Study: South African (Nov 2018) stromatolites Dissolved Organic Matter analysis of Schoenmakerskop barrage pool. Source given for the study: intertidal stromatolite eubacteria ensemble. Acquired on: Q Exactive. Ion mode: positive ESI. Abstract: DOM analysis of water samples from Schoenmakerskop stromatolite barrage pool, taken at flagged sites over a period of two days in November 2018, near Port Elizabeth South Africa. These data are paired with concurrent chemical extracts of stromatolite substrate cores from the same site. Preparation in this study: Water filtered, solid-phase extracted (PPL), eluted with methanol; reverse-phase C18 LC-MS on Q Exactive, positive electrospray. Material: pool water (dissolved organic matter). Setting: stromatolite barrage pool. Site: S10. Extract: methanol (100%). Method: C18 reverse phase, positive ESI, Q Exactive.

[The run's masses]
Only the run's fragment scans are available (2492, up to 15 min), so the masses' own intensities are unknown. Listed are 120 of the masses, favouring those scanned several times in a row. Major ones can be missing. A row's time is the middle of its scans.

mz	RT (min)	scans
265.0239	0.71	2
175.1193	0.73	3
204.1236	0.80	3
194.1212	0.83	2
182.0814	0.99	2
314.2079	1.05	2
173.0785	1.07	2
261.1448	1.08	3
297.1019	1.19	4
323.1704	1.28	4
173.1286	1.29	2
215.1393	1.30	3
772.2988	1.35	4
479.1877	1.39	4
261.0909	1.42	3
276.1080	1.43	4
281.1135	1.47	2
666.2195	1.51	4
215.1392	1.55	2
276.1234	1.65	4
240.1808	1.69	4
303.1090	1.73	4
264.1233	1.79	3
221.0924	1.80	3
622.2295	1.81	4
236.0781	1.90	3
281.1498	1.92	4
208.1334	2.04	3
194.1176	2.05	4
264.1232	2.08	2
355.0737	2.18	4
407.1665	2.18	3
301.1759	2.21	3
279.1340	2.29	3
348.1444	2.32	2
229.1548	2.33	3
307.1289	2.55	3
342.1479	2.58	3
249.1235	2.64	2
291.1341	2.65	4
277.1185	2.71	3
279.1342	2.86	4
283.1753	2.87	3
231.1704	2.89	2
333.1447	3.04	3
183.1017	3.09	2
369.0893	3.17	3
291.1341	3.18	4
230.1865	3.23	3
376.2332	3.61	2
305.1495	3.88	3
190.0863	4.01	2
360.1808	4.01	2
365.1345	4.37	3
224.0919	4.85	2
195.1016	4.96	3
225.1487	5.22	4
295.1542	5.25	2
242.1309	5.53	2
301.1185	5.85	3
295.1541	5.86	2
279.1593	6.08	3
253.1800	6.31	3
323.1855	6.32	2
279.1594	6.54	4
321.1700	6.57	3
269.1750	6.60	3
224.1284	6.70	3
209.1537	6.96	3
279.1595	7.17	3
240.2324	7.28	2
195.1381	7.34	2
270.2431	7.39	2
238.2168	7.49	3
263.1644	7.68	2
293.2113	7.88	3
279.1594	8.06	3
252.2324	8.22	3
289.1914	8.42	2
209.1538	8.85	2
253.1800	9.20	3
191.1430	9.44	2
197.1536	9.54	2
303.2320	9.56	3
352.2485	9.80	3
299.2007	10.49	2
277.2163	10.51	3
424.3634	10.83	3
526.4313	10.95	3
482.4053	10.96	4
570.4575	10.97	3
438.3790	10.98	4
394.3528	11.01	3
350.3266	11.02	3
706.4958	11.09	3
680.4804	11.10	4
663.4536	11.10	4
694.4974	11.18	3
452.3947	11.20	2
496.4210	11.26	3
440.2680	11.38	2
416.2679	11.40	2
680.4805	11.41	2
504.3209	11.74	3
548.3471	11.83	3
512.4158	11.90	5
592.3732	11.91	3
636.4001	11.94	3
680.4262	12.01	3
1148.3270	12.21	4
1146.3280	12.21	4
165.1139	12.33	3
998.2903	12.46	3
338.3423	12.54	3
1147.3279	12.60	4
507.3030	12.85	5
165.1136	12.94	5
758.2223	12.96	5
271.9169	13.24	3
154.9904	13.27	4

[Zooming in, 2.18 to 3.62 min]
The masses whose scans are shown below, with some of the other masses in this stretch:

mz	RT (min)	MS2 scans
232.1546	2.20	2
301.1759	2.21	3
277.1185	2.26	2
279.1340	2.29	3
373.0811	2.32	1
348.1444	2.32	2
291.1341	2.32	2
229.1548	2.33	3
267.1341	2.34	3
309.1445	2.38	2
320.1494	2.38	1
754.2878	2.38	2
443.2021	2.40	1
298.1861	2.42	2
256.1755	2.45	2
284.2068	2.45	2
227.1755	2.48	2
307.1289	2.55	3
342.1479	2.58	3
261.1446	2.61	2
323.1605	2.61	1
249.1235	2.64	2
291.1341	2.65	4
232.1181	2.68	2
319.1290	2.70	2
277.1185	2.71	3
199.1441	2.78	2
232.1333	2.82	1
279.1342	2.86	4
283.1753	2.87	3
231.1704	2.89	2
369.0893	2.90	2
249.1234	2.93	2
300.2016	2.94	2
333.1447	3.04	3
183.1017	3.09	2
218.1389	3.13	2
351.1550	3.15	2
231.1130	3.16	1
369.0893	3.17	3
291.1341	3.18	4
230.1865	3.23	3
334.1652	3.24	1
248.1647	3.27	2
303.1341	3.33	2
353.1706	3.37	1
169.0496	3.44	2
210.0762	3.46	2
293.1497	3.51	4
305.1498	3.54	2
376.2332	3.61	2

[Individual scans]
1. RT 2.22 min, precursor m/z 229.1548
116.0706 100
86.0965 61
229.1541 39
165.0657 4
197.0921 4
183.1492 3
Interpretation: [M+H]+ of C11H20N2O3; a weak lead is H-Ile-Pro-OH, CCC(C)C(N)C(=O)N1CCCC1C(=O)O or something close to it.
Possible structures for C11H20N2O3 [M+H]+ (probability):
  H-Ile-Pro-OH, CCC(C)C(N)C(=O)N1CCCC1C(=O)O (18%)
  Leucylproline, CC(C)CC(N)C(=O)N1CCCC1C(=O)O (14%)
  something else (68%)
Peak formulas, by exact mass:
  m/z 86.0965 C5H12N+
  m/z 116.0706 C5H10NO2+
  m/z 229.1541 C11H21N2O3+ precursor

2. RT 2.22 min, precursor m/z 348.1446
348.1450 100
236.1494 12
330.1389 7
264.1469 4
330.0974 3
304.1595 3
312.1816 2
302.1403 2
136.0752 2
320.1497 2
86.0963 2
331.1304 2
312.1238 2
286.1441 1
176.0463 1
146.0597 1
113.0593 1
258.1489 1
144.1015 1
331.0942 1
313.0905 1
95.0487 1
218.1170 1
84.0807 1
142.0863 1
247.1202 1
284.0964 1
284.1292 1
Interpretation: Losses from the precursor: CO to 320.1497, 2 H2O to 312.1238. By mass alone: 144.1015 C7H14NO2+, 142.0863 C7H12NO2+, 113.0593 C6H9O2+, 95.0487 C6H7O+, 86.0963 C5H12N+, 84.0807 C5H10N+.

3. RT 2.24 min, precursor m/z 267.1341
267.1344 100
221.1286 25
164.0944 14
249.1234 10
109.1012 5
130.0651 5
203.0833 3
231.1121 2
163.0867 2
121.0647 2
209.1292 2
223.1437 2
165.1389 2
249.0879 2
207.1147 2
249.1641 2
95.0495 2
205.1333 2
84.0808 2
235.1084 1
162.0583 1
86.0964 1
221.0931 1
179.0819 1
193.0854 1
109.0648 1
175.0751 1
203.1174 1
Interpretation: Likely formula C13H18N2O4 ([M+H]+, ion C13H19N2O4+).
Peak formulas, by exact mass:
  m/z 84.0808 C5H10N+
  m/z 86.0964 C5H12N+
  m/z 95.0495 C6H7O+
  m/z 109.0648 C7H9O+
  m/z 109.1012 C8H13+
  m/z 121.0647 C8H9O+
  m/z 130.0651 C9H8N+
  m/z 163.0867 C9H11N2O+
  m/z 164.0944 C9H12N2O+•
  m/z 165.1389 C10H17N2+
  m/z 175.0751 C11H11O2+ loss of C2H8N2O2
  m/z 179.0819 C9H11N2O2+ loss of C4H8O2
  m/z 193.0854 C11H13O3+ loss of C2H6N2O
  m/z 203.1174 C12H15N2O+ loss of CH2O2 + H2O
  m/z 205.1333 C12H17N2O+ loss of CH2O3
  m/z 209.1292 C11H17N2O2+ loss of C2H2O2
  m/z 221.1286 C12H17N2O2+ loss of CH2O2
  m/z 223.1437 C12H19N2O2+ loss of CO2
  m/z 231.1121 C13H15N2O2+ loss of 2 H2O
  m/z 235.1084 C12H15N2O3+ loss of CH4O
  m/z 249.1234 C13H17N2O3+ loss of H2O
  m/z 267.1344 C13H19N2O4+ precursor

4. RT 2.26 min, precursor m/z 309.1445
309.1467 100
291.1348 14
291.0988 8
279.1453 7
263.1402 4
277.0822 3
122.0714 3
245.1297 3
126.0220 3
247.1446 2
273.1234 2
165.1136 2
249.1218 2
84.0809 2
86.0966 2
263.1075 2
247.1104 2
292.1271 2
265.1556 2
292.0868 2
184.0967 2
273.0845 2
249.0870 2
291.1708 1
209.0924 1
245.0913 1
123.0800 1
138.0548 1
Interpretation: Losses from the precursor: H2O to 291.1348, 2 H2O to 273.1234, CO2 to 265.1556. By mass alone: 165.1136 C8H13N4+, 138.0548 C7H8NO2+, 123.0800 C8H11O+, 122.0714 C6H8N3+, 86.0966 C5H12N+, 84.0809 C5H10N+. Commonly read as 86.0966 (leucine or isoleucine immonium), 84.0809 (lysine or pipecolate immonium), though other structures fit.

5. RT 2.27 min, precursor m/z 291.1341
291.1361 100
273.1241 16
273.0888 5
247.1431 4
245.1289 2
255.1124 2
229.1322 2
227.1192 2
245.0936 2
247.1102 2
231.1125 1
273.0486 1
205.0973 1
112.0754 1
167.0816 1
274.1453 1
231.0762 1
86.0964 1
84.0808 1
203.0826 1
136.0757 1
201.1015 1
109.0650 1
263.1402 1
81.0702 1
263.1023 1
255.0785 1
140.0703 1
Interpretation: Candidate ion formulas, none certain: C15H19N2O4+ 0.84. The first would be C15H18N2O4 as [M+H]+. Under C15H19N2O4+: fragment formulas: 273.1241 C15H17N2O3+, 255.1124 C15H15N2O2+, 247.1431 C14H19N2O2+, 245.1289 C14H17N2O2+, 231.1125 C13H15N2O2+, 231.0762 C12H11N2O3+, 205.0973 C11H13N2O2+, 201.1015 C12H13N2O+, 167.0816 C8H11N2O2+, 136.0757 C8H10NO+, 112.0754 C6H10NO+, 109.0650 C7H9O+, 86.0964 C5H12N+, 84.0808 C5H10N+. Losses from the precursor: H2O to 273.1241, 2 H2O to 255.1124, CO2 to 247.1431, CH2O2 to 245.1289.

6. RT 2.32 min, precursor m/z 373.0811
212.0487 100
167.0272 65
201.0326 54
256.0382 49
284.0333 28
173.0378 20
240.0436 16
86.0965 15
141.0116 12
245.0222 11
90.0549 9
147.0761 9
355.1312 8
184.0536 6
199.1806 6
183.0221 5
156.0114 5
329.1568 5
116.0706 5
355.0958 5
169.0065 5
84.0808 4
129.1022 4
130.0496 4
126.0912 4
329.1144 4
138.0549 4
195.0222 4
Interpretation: Candidate ion formulas, none certain: C13H17N4O7S+ 0.63. The first would be C13H16N4O7S as [M+H]+. Under C13H17N4O7S+: assigned ions: 284.0333 C10H10N3O5S+, 256.0382 C9H10N3O4S+, 245.0222 C8H9N2O5S+, 240.0436 C9H10N3O3S+, 212.0487 C8H10N3O2S+, 201.0326 C7H9N2O3S+, 184.0536 C7H10N3OS+, 183.0221 C7H7N2O2S+, 173.0378 C6H9N2O2S+, 169.0065 C6H5N2O2S+, 167.0272 C7H7N2OS+, 156.0114 C6H6NO2S+, 147.0761 C5H11N2O3+, 141.0116 C5H5N2OS+, 138.0549 C7H8NO2+, 130.0496 C5H8NO3+, 129.1022 C6H13N2O+, 126.0912 C7H12NO+, 116.0706 C5H10NO2+, 90.0549 C3H8NO2+, 86.0965 C5H12N+, 84.0808 C5H10N+.

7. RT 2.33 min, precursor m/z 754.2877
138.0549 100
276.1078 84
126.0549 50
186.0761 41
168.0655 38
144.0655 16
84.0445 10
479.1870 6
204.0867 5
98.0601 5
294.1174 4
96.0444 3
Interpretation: [M+H-H2O]+ of C30H49N3O20; a weak lead is CC(=O)NC1C(OC2C(CO)OC(O)C(NC(C)=O)C2OC(C)C(=O)O)OC(CO)C(OC2OC(CO)C(O)C(OC(C)C(=O)O)C2NC(C)=O)C1O or something close to it. Likely class: Organooxygen compounds.
Possible structures for C30H49N3O20 [M+H-H2O]+ (probability):
  CC(=O)NC1C(OC2C(CO)OC(O)C(NC(C)=O)C2OC(C)C(=O)O)OC(CO)C(OC2OC(CO)C(O)C(OC(C)C(=O)O)C2NC(C)=O)C1O (23%)
  something else (77%)
Peak formulas, by exact mass:
  m/z 84.0445 C4H6NO+
  m/z 98.0601 C5H8NO+
  m/z 126.0549 C6H8NO2+
  m/z 138.0549 C7H8NO2+
  m/z 144.0655 C6H10NO3+
  m/z 168.0655 C8H10NO3+
  m/z 186.0761 C8H12NO4+
  m/z 204.0867 C8H14NO5+
  m/z 276.1078 C11H18NO7+
  m/z 294.1174 C11H20NO8+
  m/z 479.1870 C19H31N2O12+

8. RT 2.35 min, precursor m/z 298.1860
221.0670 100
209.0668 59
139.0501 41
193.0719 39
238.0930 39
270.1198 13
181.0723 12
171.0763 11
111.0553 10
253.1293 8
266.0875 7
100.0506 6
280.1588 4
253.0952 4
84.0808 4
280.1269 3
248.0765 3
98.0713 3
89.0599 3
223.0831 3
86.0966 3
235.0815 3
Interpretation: Ion formula probably C12H28NO7+. This scan alone may not settle the call. Some main peaks are unassigned, so the spectrum may be mixed.

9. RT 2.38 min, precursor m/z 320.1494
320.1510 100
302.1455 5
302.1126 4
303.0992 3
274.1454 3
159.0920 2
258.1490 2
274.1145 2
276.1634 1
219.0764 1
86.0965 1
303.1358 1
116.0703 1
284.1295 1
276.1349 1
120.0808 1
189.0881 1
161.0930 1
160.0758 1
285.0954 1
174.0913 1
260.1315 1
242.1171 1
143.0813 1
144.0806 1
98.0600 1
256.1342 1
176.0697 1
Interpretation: The ion is C17H22NO5+. This scan alone may not settle the call.

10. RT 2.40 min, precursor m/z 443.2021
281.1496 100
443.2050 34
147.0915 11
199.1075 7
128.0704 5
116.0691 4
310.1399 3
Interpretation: Ion formula probably C20H31N2O9+.
Peak formulas, by exact mass:
  m/z 128.0704 C6H10NO2+
  m/z 147.0915 C9H11N2+
  m/z 199.1075 C9H15N2O3+
  m/z 281.1496 C14H21N2O4+
  m/z 443.2050 C20H31N2O9+ precursor

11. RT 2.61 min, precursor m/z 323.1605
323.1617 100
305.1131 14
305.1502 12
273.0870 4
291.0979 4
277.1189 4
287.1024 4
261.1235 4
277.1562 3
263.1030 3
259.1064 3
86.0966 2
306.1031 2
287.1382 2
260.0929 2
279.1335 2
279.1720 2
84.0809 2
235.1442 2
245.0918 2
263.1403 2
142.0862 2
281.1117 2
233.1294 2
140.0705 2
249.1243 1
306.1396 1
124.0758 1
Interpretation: Ion formula probably C16H23N2O5+. This spectrum alone may not be enough to confirm it.
Peak formulas, by exact mass:
  m/z 84.0809 C5H10N+
  m/z 86.0966 C5H12N+
  m/z 124.0758 C7H10NO+
  m/z 140.0705 C7H10NO2+
  m/z 142.0862 C7H12NO2+
  m/z 233.1294 C13H17N2O2+ loss of C3H6O3
  m/z 235.1442 C13H19N2O2+ loss of C3H4O3
  m/z 245.0918 C13H13N2O3+
  m/z 249.1243 C13H17N2O3+ loss of C3H6O2
  m/z 261.1235 C14H17N2O3+ loss of C2H6O2
  m/z 263.1030 C13H15N2O4+ loss of C3H8O
  m/z 277.1189 C14H17N2O4+ loss of C2H6O
  m/z 279.1335 C14H19N2O4+ loss of C2H4O
  m/z 287.1382 C16H19N2O3+ loss of 2 H2O
  m/z 305.1502 C16H21N2O4+ loss of H2O
  m/z 323.1617 C16H23N2O5+ precursor

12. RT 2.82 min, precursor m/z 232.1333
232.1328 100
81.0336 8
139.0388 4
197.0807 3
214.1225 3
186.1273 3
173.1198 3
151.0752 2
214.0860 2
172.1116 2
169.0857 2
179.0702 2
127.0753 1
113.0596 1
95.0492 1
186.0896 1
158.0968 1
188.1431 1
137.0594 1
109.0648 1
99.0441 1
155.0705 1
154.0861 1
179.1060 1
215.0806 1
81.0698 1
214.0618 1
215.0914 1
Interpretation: Likely formula C14H17NO2 ([M+H]+, ion C14H18NO2+).
Peak formulas, by exact mass:
  m/z 81.0336 C5H5O+
  m/z 81.0698 C6H9+
  m/z 95.0492 C6H7O+
  m/z 99.0441 C5H7O2+
  m/z 109.0648 C7H9O+
  m/z 113.0596 C6H9O2+
  m/z 127.0753 C7H11O2+
  m/z 137.0594 C8H9O2+ loss of C6H9N
  m/z 151.0752 C9H11O2+ loss of C5H7N
  m/z 154.0861 C8H12NO2+ loss of C6H6
  m/z 158.0968 C11H12N+ loss of C3H6O2
  m/z 172.1116 C12H14N+ loss of C2H4O2
  m/z 173.1198 C12H15N+•
  m/z 179.1060 C11H15O2+ loss of C3H3N
  m/z 186.1273 C13H16N+ loss of CH2O2
  m/z 188.1431 C13H18N+ loss of CO2
  m/z 214.1225 C14H16NO+ loss of H2O
  m/z 232.1328 C14H18NO2+ precursor

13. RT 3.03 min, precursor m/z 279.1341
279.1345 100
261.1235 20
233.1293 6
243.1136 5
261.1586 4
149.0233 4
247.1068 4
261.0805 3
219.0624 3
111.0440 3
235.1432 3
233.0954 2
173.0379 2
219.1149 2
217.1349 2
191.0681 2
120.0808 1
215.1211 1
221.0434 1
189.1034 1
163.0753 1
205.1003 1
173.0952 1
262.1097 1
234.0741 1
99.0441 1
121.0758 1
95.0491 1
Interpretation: Likely formula C14H18N2O4 ([M+H]+, ion C14H19N2O4+).
Peak formulas, by exact mass:
  m/z 95.0491 C6H7O+
  m/z 99.0441 C5H7O2+
  m/z 111.0440 C6H7O2+
  m/z 120.0808 C8H10N+
  m/z 121.0758 C7H9N2+
  m/z 149.0233 C8H5O3+
  m/z 163.0753 C10H11O2+
  m/z 173.0952 C12H13O+
  m/z 233.1293 C13H17N2O2+ loss of CH2O2
  m/z 235.1432 C13H19N2O2+ loss of CO2
  m/z 243.1136 C14H15N2O2+ loss of 2 H2O
  m/z 247.1068 C13H15N2O3+ loss of CH4O
  m/z 261.1235 C14H17N2O3+ loss of H2O
  m/z 279.1345 C14H19N2O4+ precursor

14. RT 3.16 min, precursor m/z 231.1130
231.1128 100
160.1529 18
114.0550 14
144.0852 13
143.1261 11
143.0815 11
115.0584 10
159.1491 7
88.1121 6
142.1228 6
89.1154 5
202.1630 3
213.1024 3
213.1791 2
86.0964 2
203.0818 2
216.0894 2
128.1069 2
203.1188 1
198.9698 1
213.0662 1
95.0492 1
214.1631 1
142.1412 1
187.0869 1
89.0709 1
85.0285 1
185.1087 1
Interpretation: Ion formula probably C13H15N2O2+. This spectrum alone may not be enough to confirm it.

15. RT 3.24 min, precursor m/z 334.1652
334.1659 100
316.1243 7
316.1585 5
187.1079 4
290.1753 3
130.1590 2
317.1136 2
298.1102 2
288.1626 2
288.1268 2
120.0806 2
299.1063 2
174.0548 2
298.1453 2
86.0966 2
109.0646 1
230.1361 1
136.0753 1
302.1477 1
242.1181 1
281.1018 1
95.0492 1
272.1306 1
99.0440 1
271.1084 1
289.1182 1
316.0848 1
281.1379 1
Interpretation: Ion formula probably C18H24NO5+.

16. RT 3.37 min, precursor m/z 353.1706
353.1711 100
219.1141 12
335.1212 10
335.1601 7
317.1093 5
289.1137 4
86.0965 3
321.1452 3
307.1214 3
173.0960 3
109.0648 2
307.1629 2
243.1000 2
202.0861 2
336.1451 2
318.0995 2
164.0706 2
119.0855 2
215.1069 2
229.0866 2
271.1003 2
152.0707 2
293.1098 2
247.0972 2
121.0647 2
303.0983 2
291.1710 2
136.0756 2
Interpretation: Losses from the precursor: H2O to 335.1601, CH4O to 321.1452. By mass alone: 152.0707 C8H10NO2+, 136.0756 C8H10NO+, 121.0647 C8H9O+, 119.0855 C9H11+, 109.0648 C7H9O+, 86.0965 C5H12N+. Commonly read as 86.0965 (leucine or isoleucine immonium), though other structures fit.

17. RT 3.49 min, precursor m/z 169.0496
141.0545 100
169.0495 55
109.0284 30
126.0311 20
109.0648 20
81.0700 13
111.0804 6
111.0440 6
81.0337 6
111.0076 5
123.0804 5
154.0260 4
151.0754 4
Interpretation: [M+H]+ of C8H8O4; best candidate, uncertain: 2,6-Dimethoxyquinone, COC1=CC(=O)C=C(OC)C1=O. Likely class: Organooxygen compounds.
Possible structures for C8H8O4 [M+H]+ (probability):
  2,6-Dimethoxyquinone, COC1=CC(=O)C=C(OC)C1=O (67%)
  2,5-Dimethoxy-1,4-benzoquinone, COC1=CC(=O)C(OC)=CC1=O (8%)
  4,5-dimethoxycyclohexa-3,5-diene-1,2-dione, COC1=CC(=O)C(=O)C=C1OC (7%)
  3,5-dimethoxycyclohexa-3,5-diene-1,2-dione, COC1=CC(=O)C(=O)C(OC)=C1 (3%)
  something else (15%)
Peak formulas, by exact mass:
  m/z 81.0337 C5H5O+ loss of C3H4O3
  m/z 81.0700 C6H9+ loss of C2O4
  m/z 109.0284 C6H5O2+ loss of C2H4O2
  m/z 111.0076 C5H3O3+ loss of C3H6O
  m/z 111.0440 C6H7O2+ loss of C2H2O2
  m/z 126.0311 C6H6O3+•
  m/z 141.0545 C7H9O3+ loss of CO
  m/z 169.0495 C8H9O4+ precursor

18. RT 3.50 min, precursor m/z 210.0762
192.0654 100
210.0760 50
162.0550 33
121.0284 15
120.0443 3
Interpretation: Likely formula C10H11NO4 ([M+H]+, ion C10H12NO4+).
Peak formulas, by exact mass:
  m/z 121.0284 C7H5O2+ loss of C3H7NO2
  m/z 162.0550 C9H8NO2+ loss of CH4O2
  m/z 192.0654 C10H10NO3+ loss of H2O
  m/z 210.0760 C10H12NO4+ precursor

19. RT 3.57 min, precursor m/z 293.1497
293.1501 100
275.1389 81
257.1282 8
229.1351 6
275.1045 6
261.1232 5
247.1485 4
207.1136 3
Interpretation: The ion is C15H21N2O4+.
Possible structures for C15H20N2O4 [M+H]+ (probability):
  Epiderstatin, CC1CC(C)C(O)=NC1=CC(=O)CC1CC(=O)N=C(O)C1 (56%)
  CC1(C)CC(=N)C(=C(O)CC2CC(=O)NC(=O)C2)C(=O)C1 (3%)
  something else (41%)
Peak formulas, by exact mass:
  m/z 257.1282 C15H17N2O2+ loss of 2 H2O
  m/z 261.1232 C14H17N2O3+ loss of CH4O
  m/z 275.1389 C15H19N2O3+ loss of H2O
  m/z 293.1501 C15H21N2O4+ precursor

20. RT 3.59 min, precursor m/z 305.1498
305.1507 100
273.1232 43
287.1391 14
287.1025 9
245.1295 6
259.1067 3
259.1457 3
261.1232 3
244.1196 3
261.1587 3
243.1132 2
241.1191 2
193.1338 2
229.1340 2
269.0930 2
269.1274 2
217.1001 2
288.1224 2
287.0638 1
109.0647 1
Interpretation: The ion is C16H21N2O4+.
Peak formulas, by exact mass:
  m/z 193.1338 C11H17N2O+
  m/z 229.1340 C14H17N2O+ loss of C2H4O3
  m/z 241.1191 C11H17N2O4+ loss of C5H4
  m/z 243.1132 C14H15N2O2+ loss of C2H6O2
  m/z 261.1232 C14H17N2O3+ loss of C2H4O
  m/z 269.1274 C16H17N2O2+ loss of 2 H2O
  m/z 273.1232 C15H17N2O3+ loss of CH4O
  m/z 287.1391 C16H19N2O3+ loss of H2O
  m/z 305.1507 C16H21N2O4+ precursor

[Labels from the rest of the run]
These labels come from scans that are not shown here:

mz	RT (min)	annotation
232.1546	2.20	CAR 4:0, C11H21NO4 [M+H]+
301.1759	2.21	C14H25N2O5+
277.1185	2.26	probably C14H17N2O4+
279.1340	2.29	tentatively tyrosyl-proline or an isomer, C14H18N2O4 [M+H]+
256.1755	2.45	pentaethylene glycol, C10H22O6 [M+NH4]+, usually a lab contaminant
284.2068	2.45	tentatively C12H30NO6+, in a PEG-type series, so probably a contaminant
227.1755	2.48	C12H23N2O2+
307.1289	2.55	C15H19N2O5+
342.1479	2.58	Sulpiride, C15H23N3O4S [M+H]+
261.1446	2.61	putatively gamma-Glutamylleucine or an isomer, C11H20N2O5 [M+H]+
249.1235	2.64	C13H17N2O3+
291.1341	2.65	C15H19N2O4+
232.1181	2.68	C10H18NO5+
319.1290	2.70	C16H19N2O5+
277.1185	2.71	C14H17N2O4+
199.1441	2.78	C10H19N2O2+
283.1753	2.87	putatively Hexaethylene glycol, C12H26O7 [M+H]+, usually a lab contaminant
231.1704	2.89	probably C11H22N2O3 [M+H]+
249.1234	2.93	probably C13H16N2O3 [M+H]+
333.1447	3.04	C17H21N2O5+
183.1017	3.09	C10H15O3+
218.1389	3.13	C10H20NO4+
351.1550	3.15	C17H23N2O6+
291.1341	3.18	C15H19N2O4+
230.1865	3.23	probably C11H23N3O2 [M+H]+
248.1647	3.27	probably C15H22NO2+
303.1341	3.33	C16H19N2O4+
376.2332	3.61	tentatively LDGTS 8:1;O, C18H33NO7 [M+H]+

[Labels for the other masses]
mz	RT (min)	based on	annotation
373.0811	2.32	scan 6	unknown
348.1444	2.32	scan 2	unknown
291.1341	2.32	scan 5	unknown
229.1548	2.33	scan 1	tentatively H-Ile-Pro-OH or an isomer, C11H20N2O3 [M+H]+
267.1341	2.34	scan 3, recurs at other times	probably C13H18N2O4 [M+H]+ (perhaps background, or a peak's tail)
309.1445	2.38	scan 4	unknown
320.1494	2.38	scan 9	probably C17H22NO5+
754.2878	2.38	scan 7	tentatively CC(=O)NC1C(OC2C(CO)OC(O)C(NC(C)=O)C2OC(C)C(=O)O)OC(CO)C(OC2OC(CO)C(O)C(OC(C)C(=O)O)C2NC(C)=O)C1O or an isomer, C30H49N3O20 [M+H-H2O]+
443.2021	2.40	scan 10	tentatively C20H31N2O9+
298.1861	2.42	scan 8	tentatively C12H28NO7+ (the spectrum may be mixed)
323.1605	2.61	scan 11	tentatively C16H23N2O5+
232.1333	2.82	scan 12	probably C14H17NO2 [M+H]+
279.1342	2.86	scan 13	probably C14H18N2O4 [M+H]+
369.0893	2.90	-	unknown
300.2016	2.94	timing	probably [M+NH4]+ of the molecule that gives 283.1753 (putatively Hexaethylene glycol), usually a lab contaminant
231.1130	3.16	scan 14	tentatively C13H15N2O2+
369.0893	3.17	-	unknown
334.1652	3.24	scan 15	tentatively C18H24NO5+
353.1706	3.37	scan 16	unknown
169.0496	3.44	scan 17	tentatively 2,6-Dimethoxyquinone, C8H8O4 [M+H]+
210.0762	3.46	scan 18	probably C10H11NO4 [M+H]+
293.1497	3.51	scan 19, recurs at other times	C15H21N2O4+ (perhaps background, or a peak's tail)
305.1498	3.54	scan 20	C16H21N2O4+

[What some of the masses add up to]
- At 2.87 min, 2 masses probably come from one molecule, putatively Hexaethylene glycol (C12H26O7), usually a lab contaminant: 283.1753 [M+H]+ and 300.2016 [M+NH4]+.